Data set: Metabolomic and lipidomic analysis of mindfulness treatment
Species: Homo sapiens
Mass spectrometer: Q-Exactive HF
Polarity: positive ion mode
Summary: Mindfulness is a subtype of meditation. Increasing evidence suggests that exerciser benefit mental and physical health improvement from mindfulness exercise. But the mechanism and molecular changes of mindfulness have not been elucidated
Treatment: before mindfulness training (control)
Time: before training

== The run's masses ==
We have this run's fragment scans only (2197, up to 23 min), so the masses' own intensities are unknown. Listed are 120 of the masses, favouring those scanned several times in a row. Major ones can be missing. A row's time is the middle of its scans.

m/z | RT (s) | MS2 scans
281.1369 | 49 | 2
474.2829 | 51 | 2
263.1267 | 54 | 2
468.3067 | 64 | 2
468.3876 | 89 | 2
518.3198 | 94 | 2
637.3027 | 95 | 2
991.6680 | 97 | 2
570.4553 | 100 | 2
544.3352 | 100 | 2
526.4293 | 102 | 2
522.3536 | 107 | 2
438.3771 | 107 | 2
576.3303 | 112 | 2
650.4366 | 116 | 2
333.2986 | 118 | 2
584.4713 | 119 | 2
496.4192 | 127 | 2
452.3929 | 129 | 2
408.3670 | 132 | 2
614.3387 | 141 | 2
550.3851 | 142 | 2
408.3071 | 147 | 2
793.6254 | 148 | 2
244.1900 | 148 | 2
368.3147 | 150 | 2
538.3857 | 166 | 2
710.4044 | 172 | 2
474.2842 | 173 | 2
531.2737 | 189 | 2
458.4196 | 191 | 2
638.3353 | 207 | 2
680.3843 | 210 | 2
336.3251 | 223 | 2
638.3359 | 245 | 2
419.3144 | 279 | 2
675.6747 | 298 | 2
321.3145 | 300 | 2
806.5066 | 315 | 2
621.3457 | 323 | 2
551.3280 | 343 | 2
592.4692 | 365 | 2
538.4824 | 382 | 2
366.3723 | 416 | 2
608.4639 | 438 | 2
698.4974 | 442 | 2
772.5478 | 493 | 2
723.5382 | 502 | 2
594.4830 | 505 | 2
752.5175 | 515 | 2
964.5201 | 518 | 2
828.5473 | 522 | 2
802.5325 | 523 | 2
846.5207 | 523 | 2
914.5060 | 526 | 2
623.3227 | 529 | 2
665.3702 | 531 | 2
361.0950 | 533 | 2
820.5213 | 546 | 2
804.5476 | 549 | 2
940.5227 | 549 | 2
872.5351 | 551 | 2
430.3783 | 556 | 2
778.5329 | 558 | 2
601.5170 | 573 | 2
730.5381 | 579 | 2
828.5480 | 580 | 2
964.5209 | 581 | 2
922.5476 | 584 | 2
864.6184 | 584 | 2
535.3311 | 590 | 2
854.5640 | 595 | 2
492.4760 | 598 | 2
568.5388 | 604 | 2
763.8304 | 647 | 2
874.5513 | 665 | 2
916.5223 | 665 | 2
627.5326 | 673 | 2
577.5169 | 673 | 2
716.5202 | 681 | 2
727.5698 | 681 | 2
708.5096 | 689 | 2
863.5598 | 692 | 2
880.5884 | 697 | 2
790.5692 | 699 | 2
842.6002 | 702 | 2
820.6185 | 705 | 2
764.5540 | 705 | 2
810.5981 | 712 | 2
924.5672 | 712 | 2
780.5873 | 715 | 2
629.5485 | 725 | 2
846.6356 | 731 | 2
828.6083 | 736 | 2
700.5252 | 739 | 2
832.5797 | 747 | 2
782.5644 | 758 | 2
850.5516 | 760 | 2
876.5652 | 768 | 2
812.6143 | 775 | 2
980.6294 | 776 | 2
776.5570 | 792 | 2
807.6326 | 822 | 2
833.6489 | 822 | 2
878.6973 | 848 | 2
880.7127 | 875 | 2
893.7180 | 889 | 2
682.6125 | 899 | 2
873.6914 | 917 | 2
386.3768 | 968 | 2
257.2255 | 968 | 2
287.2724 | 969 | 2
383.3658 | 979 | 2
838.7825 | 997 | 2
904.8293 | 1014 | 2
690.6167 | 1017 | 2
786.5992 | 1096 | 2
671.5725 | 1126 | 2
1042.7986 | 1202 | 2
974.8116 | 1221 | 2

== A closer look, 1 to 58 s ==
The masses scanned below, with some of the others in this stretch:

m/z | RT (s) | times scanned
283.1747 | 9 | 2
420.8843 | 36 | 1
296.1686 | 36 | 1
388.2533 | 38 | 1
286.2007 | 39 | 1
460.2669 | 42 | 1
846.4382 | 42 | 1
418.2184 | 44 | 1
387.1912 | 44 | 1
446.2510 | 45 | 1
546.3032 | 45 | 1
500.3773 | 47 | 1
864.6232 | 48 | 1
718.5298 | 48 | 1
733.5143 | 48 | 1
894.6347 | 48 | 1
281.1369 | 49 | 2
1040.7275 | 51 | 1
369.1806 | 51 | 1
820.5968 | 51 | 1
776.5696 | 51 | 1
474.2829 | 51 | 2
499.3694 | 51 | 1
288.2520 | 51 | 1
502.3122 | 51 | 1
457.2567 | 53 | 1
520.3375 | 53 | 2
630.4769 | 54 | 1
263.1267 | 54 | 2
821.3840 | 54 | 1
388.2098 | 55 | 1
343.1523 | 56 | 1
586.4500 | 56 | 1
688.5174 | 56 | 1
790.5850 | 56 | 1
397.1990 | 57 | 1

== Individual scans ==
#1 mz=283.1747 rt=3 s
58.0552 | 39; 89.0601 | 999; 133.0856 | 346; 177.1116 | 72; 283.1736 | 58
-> [M+H]+ of C12H26O7: Hexaethylene glycol, OCCOCCOCCOCCOCCOCCO, or an isomer much like it. Likely class: Organooxygen compounds.
Peak formulas, by exact mass:
283.1736: precursor
177.1116: C8H17O4+
133.0856: C6H13O3+
89.0601: C4H9O2+
Structure candidates for C12H26O7 [M+H]+, most likely first:
47% Hexaethylene glycol, OCCOCCOCCOCCOCCOCCO
53% not listed

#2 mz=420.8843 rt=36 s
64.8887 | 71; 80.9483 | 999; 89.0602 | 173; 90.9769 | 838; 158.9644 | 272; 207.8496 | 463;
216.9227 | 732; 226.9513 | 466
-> Likely inorganic or metal-containing ion.

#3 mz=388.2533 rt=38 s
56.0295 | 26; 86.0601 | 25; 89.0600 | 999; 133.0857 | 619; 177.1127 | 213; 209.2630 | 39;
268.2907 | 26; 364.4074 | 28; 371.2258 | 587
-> Octaethylene glycol, OCCOCCOCCOCCOCCOCCOCCOCCO; C16H34O9, [M+NH4]+. No standard was run.
Peak formulas, by exact mass:
177.1127: C8H17O4+ from *CCOCCOCCOCCO
133.0857: C6H13O3+ from *CCOCCOCCO
89.0600: C4H9O2+ from *CCOCCO
Structure candidates for C16H34O9 [M+NH4]+, most likely first:
91% Octaethylene glycol, OCCOCCOCCOCCOCCOCCOCCOCCO
9% not listed

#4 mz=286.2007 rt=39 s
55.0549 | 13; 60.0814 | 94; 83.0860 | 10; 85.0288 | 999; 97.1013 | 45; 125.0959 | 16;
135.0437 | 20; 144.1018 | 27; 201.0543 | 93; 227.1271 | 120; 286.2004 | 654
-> Composition C15H28NO4+; not identified further. Likely class: Fatty Acyls.
Peak formulas, by exact mass:
286.2004: precursor
227.1271: C12H19O4+ loss of C3H9N
97.1013: C7H13+
85.0288: C4H5O2+
60.0814: C3H10N+

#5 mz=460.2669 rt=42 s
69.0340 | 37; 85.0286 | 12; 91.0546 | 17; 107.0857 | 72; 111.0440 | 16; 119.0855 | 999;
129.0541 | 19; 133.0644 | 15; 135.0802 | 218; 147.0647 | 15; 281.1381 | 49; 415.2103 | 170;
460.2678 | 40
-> Precursor loses C2H7N to 415.2103. Low-mass fragments fit 119.0855 C9H11+, 107.0857 C8H11+. Candidate ion formulas, none certain: C26H38NO6+ 0.48. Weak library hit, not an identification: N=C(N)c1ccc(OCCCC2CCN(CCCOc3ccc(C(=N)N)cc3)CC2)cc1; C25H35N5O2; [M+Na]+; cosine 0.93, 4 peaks.

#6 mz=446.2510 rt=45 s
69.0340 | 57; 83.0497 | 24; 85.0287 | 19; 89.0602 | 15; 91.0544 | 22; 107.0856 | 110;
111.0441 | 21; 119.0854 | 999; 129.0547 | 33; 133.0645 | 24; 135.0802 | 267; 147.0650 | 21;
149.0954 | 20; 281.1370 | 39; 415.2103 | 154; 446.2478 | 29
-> Likely formula C25H32O6 ([M+NH4]+, ion C25H36NO6+).
Peak formulas, by exact mass:
415.2103: C24H31O6+ loss of CH5N
135.0802: C9H11O+
119.0854: C9H11+
107.0856: C8H11+
69.0340: C4H5O+
Structure candidates for C25H32O6 [M+NH4]+, most likely first:
13% Cc1ccc(C2OC(C(O)CO)C3OC(c4ccc(C)c(C)c4)OC(C)C3O2)cc1C
9% Cc1ccc(C2OC3COC(c4ccc(C(C)C)cc4)OC3C(C(O)CO)O2)cc1C
5% Cc1ccc(C2OCC3OC(c4ccc(C(C)C)cc4)OC(C(O)CO)C3O2)cc1C
73% not listed

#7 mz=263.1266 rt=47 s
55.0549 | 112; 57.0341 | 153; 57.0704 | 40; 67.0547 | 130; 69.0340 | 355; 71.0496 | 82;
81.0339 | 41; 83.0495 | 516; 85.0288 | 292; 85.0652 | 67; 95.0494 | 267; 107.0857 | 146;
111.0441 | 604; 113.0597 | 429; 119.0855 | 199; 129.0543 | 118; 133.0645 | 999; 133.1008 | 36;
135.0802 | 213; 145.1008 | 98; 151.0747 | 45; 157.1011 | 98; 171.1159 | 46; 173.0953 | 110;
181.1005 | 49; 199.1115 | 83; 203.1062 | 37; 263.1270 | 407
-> Composition C15H19O4+; not identified further.
Peak formulas, by exact mass:
263.1270: precursor
199.1115: C14H15O+ loss of CH2O2 + H2O
181.1005: C14H13+
173.0953: C12H13O+ loss of C3H6O3
157.1011: C12H13+
151.0747: C9H11O2+
145.1008: C11H13+
135.0802: C9H11O+
133.0645: C9H9O+
129.0543: C6H9O3+
119.0855: C9H11+
113.0597: C6H9O2+
111.0441: C6H7O2+
107.0857: C8H11+
95.0494: C6H7O+
85.0652: C5H9O+
85.0288: C4H5O2+
83.0495: C5H7O+
81.0339: C5H5O+
71.0496: C4H7O+
69.0340: C4H5O+
67.0547: C5H7+
57.0341: C3H5O+
55.0549: C4H7+

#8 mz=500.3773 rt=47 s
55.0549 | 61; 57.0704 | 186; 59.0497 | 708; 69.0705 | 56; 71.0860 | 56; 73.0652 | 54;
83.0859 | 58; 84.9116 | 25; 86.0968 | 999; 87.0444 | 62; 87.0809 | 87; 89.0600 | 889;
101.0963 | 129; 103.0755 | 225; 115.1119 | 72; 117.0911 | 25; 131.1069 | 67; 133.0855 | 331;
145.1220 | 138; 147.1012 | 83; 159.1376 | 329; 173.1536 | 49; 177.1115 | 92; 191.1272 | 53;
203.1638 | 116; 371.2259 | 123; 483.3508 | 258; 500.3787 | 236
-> Composition C24H54NO9+; not identified further. Likely class: Organooxygen compounds.
Peak formulas, by exact mass:
500.3787: precursor
203.1638: C11H23O3+
191.1272: C9H19O4+
177.1115: C8H17O4+
173.1536: C10H21O2+
159.1376: C9H19O2+
147.1012: C7H15O3+
145.1220: C8H17O2+
133.0855: C6H13O3+
131.1069: C7H15O2+
115.1119: C7H15O+
103.0755: C5H11O2+
101.0963: C6H13O+
89.0600: C4H9O2+
87.0809: C5H11O+
87.0444: C4H7O2+
83.0859: C6H11+
73.0652: C4H9O+
71.0860: C5H11+
69.0705: C5H9+
59.0497: C3H7O+
57.0704: C4H9+
55.0549: C4H7+

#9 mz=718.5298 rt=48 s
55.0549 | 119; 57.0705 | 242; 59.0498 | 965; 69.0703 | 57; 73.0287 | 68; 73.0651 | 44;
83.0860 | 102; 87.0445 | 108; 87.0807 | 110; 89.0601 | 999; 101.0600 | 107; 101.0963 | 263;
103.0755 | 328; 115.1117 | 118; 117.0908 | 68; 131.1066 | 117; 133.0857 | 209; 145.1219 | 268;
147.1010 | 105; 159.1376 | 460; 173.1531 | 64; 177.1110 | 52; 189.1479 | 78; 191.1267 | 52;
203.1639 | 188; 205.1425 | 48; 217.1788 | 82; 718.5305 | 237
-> Likely formula C35H72O13 ([M+NH4]+, ion C35H76NO13+). Likely class: Organooxygen compounds.
Peak formulas, by exact mass:
718.5305: precursor
203.1639: C11H23O3+
189.1479: C10H21O3+
173.1531: C10H21O2+
159.1376: C9H19O2+
147.1010: C7H15O3+
145.1219: C8H17O2+
133.0857: C6H13O3+
131.1066: C7H15O2+
117.0908: C6H13O2+
115.1117: C7H15O+
103.0755: C5H11O2+
101.0963: C6H13O+
101.0600: C5H9O2+
89.0601: C4H9O2+
87.0807: C5H11O+
87.0445: C4H7O2+
83.0860: C6H11+
73.0651: C4H9O+
73.0287: C3H5O2+
69.0703: C5H9+
59.0498: C3H7O+
57.0705: C4H9+
55.0549: C4H7+

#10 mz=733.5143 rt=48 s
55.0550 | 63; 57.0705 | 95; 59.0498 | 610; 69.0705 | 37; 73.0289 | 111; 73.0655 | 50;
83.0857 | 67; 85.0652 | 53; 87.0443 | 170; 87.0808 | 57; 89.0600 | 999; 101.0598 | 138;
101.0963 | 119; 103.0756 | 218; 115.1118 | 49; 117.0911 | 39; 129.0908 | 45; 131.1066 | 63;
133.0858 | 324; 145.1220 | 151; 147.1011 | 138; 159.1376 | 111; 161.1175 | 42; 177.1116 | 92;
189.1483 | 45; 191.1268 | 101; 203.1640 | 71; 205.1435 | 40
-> Low-mass fragments fit 133.0858 C6H13O3+, 131.1066 C7H15O2+, 103.0756 C5H11O2+, 101.0963 C6H13O+, 101.0598 C5H9O2+, 89.0600 C4H9O2+, 87.0808 C5H11O+, 87.0443 C4H7O2+, 85.0652 C5H9O+, 83.0857 C6H11+, 73.0289 C3H5O2+, 59.0498 C3H7O+, 57.0705 C4H9+. Commonly read as 133.0858 (polyethylene glycol unit), 89.0600 (polyethylene glycol unit), though other structures fit.

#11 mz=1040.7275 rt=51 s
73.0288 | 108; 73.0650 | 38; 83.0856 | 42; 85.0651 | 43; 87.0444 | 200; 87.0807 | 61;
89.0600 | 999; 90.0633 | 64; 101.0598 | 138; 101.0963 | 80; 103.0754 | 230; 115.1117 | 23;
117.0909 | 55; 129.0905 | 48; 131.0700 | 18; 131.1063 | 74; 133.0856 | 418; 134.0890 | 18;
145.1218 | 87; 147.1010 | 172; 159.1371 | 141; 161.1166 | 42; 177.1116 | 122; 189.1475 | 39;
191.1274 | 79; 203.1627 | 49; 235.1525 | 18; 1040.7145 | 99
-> Low-mass fragments fit 117.0909 C6H13O2+, 103.0754 C5H11O2+, 101.0963 C6H13O+, 101.0598 C5H9O2+, 89.0600 C4H9O2+, 87.0807 C5H11O+, 87.0444 C4H7O2+, 73.0288 C3H5O2+. Commonly read as 89.0600 (polyethylene glycol unit), though other structures fit.

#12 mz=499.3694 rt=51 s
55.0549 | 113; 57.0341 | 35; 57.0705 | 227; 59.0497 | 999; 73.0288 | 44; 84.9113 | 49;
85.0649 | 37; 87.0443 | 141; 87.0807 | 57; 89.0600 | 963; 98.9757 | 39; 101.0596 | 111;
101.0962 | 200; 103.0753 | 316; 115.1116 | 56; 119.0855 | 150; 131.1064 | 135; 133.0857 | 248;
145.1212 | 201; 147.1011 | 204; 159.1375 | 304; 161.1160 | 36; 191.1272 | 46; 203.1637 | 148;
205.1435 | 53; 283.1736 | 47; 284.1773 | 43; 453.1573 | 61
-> Low-mass fragments fit 133.0857 C6H13O3+, 131.1064 C7H15O2+, 119.0855 C9H11+, 115.1116 C7H15O+, 103.0753 C5H11O2+, 101.0962 C6H13O+, 101.0596 C5H9O2+, 89.0600 C4H9O2+, 87.0807 C5H11O+, 87.0443 C4H7O2+, 59.0497 C3H7O+, 57.0705 C4H9+, 55.0549 C4H7+. Commonly read as 133.0857 (polyethylene glycol unit), 89.0600 (polyethylene glycol unit), though other structures fit.

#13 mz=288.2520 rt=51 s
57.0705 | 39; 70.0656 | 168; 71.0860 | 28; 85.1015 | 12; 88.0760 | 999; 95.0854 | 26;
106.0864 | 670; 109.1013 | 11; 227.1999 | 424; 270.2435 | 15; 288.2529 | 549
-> Putatively Lauryl diethanolamide (C16H33NO3, [M+H]+): CCCCCCCCCCCC(=O)N(CCO)CCO Branching and double-bond position are not determined by this spectrum. Class: Lipids and lipid-like molecules > Fatty Acyls.
Peak formulas, by exact mass:
288.2529: precursor
270.2435: C16H32NO2+ loss of H2O
227.1999: C14H27O2+ loss of C2H7NO
109.1013: C8H13+
106.0864: C4H12NO2+
95.0854: C7H11+
88.0760: C4H10NO+
85.1015: C6H13+
71.0860: C5H11+
70.0656: C4H8N+

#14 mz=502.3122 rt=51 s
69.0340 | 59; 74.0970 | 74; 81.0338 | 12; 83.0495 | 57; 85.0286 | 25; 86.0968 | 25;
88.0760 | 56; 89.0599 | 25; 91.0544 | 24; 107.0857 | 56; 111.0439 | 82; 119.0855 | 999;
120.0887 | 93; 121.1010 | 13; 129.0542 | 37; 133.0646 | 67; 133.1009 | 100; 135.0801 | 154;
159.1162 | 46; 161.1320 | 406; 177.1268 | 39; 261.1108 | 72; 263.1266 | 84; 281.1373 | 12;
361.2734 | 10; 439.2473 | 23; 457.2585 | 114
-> Composition C29H44NO6+; not identified further.
Peak formulas, by exact mass:
457.2585: C27H37O6+ loss of C2H7N
161.1320: C12H17+
159.1162: C12H15+
135.0801: C9H11O+
133.1009: C10H13+
133.0646: C9H9O+
119.0855: C9H11+
111.0439: C6H7O2+
107.0857: C8H11+
83.0495: C5H7O+
69.0340: C4H5O+

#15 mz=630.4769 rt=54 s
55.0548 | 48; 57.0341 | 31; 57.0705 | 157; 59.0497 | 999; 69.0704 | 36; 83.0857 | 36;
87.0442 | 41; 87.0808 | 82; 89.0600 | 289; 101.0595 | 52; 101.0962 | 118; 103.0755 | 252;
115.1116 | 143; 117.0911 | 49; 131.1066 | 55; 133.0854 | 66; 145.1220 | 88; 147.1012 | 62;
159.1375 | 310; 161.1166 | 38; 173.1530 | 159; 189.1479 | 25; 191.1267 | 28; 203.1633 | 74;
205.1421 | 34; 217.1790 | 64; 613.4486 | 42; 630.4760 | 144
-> Likely formula C31H64O11 ([M+NH4]+, ion C31H68NO11+). Likely class: Organooxygen compounds.
Peak formulas, by exact mass:
630.4760: precursor
217.1790: C12H25O3+
203.1633: C11H23O3+
173.1530: C10H21O2+
159.1375: C9H19O2+
147.1012: C7H15O3+
145.1220: C8H17O2+
133.0854: C6H13O3+
131.1066: C7H15O2+
117.0911: C6H13O2+
115.1116: C7H15O+
103.0755: C5H11O2+
101.0962: C6H13O+
101.0595: C5H9O2+
89.0600: C4H9O2+
87.0808: C5H11O+
87.0442: C4H7O2+
59.0497: C3H7O+
57.0705: C4H9+
55.0548: C4H7+

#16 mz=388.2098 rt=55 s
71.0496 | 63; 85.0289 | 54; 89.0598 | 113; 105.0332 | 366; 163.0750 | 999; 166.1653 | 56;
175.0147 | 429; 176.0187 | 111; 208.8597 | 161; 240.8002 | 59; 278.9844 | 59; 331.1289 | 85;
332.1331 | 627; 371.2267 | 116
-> Low-mass fragments fit 89.0598 C4H9O2+, 85.0289 C4H5O2+, 71.0496 C4H7O+.

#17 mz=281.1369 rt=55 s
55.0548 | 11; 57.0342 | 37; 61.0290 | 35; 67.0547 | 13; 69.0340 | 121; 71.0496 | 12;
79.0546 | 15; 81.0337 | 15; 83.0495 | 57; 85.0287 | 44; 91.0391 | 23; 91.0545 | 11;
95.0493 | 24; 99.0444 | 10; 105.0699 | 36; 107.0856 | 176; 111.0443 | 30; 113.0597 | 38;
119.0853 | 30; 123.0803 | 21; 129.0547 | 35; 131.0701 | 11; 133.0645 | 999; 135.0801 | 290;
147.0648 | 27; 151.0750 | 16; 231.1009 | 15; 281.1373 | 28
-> Composition C15H21O5+; not identified further.
Peak formulas, by exact mass:
281.1373: precursor
135.0801: C9H11O+
133.0645: C9H9O+
107.0856: C8H11+
85.0287: C4H5O2+
83.0495: C5H7O+
69.0340: C4H5O+

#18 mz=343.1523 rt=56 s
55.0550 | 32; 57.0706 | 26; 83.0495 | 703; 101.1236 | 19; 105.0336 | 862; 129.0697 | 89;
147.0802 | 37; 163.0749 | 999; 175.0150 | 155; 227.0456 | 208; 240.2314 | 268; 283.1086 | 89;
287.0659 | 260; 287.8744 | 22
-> [M+H]+ of C20H22O5; probably Di(propylene glycol) dibenzoate, CC(COCC(C)OC(=O)c1ccccc1)OC(=O)c1ccccc1 or a near isomer.
Peak formulas, by exact mass:
163.0749: C10H11O2+
129.0697: C10H9+
105.0336: C7H5O+
83.0495: C5H7O+
Structure candidates for C20H22O5 [M+H]+, most likely first:
32% Di(propylene glycol) dibenzoate, CC(COCC(C)OC(=O)c1ccccc1)OC(=O)c1ccccc1
17% 2-(2-benzoyloxypropoxy)propyl benzoate, CC(COC(=O)c1ccccc1)OCC(C)OC(=O)c1ccccc1
6% 3-(3-benzoyloxypropoxy)propyl benzoate, O=C(OCCCOCCCOC(=O)c1ccccc1)c1ccccc1
45% not listed

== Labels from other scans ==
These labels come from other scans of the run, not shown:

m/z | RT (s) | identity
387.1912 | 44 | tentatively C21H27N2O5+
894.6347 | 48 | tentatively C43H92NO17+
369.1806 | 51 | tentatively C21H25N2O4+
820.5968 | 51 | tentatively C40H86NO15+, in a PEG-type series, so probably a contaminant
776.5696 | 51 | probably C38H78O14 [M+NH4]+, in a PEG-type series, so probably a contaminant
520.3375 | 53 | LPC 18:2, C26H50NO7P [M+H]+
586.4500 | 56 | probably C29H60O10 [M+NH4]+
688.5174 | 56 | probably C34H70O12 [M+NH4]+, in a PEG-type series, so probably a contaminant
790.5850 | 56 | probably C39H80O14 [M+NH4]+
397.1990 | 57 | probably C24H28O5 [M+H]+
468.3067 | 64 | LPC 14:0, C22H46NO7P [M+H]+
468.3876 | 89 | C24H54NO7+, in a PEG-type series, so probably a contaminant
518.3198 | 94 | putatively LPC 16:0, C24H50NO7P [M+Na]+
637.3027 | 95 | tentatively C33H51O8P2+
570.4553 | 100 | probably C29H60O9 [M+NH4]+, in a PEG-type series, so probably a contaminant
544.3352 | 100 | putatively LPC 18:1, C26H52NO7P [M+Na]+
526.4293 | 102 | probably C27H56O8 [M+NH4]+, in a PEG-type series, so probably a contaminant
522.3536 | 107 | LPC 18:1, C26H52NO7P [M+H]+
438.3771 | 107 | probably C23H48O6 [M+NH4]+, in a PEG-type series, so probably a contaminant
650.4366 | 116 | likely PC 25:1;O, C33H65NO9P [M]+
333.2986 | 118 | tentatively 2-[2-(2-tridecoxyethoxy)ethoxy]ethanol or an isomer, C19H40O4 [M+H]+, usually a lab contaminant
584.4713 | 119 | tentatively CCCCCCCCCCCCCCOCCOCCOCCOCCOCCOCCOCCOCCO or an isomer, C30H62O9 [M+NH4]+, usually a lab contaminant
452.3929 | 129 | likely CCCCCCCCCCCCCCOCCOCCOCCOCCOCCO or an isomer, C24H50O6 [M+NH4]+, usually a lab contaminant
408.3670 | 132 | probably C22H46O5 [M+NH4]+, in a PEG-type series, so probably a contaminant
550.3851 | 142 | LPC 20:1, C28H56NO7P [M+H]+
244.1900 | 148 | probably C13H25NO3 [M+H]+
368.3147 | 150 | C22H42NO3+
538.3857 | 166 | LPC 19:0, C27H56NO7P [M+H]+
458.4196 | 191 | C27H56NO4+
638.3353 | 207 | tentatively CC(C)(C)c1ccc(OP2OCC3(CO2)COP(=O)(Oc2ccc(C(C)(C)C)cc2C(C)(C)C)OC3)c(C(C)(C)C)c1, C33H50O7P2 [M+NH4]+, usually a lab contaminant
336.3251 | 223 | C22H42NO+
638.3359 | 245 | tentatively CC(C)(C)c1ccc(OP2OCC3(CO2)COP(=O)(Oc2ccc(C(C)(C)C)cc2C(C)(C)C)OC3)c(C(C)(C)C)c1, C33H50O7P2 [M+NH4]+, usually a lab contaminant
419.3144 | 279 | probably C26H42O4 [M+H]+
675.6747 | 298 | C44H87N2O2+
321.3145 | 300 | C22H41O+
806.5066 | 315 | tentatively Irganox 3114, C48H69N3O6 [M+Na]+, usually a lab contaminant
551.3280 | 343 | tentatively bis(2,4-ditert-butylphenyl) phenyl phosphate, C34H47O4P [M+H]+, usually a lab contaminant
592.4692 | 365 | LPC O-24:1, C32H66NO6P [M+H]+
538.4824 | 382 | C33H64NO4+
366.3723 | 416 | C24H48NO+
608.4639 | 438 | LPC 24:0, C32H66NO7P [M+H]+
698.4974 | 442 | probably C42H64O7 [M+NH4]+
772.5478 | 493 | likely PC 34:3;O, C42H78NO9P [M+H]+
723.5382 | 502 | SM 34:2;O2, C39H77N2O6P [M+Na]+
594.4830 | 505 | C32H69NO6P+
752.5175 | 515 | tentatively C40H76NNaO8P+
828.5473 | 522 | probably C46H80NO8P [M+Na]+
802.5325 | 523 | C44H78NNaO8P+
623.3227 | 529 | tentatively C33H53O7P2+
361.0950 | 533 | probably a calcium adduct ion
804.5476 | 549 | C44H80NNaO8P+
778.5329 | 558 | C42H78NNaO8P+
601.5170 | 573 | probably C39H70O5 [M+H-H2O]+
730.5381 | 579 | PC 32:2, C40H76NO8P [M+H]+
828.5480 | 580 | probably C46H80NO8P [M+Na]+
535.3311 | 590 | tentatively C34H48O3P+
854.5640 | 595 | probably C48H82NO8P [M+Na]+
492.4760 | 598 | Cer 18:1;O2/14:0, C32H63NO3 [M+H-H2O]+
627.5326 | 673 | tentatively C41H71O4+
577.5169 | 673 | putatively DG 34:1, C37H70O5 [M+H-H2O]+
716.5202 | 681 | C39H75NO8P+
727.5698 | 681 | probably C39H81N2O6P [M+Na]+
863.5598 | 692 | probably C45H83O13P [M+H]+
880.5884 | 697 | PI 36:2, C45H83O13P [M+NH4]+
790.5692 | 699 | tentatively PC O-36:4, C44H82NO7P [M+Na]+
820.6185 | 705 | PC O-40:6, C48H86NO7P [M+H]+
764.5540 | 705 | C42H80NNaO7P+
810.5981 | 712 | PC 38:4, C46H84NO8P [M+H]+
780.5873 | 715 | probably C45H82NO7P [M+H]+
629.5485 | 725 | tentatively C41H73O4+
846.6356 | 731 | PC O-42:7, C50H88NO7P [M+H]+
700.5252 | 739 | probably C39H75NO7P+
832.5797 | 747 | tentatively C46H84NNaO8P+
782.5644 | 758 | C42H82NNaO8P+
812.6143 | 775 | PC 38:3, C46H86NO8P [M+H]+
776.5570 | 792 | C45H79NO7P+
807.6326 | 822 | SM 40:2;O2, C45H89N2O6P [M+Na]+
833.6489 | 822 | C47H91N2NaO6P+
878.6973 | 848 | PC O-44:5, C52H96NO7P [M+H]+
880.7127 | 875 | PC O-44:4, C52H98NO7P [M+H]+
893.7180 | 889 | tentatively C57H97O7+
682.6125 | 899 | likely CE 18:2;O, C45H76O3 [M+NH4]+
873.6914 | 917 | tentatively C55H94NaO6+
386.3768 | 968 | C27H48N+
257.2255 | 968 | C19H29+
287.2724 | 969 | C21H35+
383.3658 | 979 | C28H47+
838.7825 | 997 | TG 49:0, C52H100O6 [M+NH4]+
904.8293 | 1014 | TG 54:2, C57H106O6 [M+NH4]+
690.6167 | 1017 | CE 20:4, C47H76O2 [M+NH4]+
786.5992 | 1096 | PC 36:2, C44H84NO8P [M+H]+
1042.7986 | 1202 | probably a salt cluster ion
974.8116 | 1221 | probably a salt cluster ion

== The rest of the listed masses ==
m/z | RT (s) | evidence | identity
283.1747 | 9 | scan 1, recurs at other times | Hexaethylene glycol or an isomer, C12H26O7 [M+H]+, usually a lab contaminant (perhaps background, or a peak's tail)
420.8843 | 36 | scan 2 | probably an inorganic or metal-containing ion
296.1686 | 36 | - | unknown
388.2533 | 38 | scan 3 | Octaethylene glycol, C16H34O9 [M+NH4]+, usually a lab contaminant
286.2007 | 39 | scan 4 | C15H28NO4+
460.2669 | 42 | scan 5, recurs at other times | unknown (perhaps background, or a peak's tail)
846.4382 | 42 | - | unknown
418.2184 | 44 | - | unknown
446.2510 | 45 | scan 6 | probably C25H32O6 [M+NH4]+
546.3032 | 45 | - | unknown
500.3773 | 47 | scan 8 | C24H54NO9+
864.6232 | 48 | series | likely a PEG-type polymer or detergent, one of a series with steps of C2H4O
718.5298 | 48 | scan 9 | probably C35H72O13 [M+NH4]+
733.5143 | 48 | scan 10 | unknown
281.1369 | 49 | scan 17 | C15H21O5+
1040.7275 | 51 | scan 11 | unknown
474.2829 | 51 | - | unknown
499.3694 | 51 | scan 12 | unknown
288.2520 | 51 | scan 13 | putatively Lauryl diethanolamide or an isomer, C16H33NO3 [M+H]+, usually a lab contaminant
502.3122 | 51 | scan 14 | C29H44NO6+
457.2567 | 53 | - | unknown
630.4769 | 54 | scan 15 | probably C31H64O11 [M+NH4]+
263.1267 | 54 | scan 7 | C15H19O4+
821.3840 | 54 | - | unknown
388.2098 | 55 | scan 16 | unknown
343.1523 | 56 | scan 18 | likely Di(propylene glycol) dibenzoate or an isomer, C20H22O5 [M+H]+, usually a lab contaminant
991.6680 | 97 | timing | probably [2M+H]+ of the molecule that gives 518.3198 (putatively LPC 16:0)
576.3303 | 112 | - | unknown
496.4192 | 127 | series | likely a PEG-type polymer or detergent, one of a series with steps of C2H4O
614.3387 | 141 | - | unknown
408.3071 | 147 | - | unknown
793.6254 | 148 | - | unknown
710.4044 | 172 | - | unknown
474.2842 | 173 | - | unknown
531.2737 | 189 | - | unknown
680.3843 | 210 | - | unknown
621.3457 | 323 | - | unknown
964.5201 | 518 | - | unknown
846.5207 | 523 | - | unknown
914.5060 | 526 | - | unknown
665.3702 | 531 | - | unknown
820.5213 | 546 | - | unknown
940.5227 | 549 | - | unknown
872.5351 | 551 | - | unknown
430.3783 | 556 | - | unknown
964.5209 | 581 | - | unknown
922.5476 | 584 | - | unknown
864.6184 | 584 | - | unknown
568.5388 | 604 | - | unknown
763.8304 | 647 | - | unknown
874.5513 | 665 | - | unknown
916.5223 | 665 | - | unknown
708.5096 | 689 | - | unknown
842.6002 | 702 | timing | probably [M+Na]+ of the molecule that gives 820.6185 (PC O-40:6)
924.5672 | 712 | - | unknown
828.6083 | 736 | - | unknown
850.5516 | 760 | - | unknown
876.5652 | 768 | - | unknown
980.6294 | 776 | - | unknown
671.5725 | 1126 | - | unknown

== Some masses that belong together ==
- At 94 s, 2 masses probably come from one molecule, putatively LPC 16:0 (C24H50NO7P): 518.3198 [M+Na]+ and 991.6680 [2M+H]+.
- At 705 s, 2 masses probably come from one molecule, PC O-40:6 (C48H86NO7P): 820.6185 [M+H]+ and 842.6002 [M+Na]+.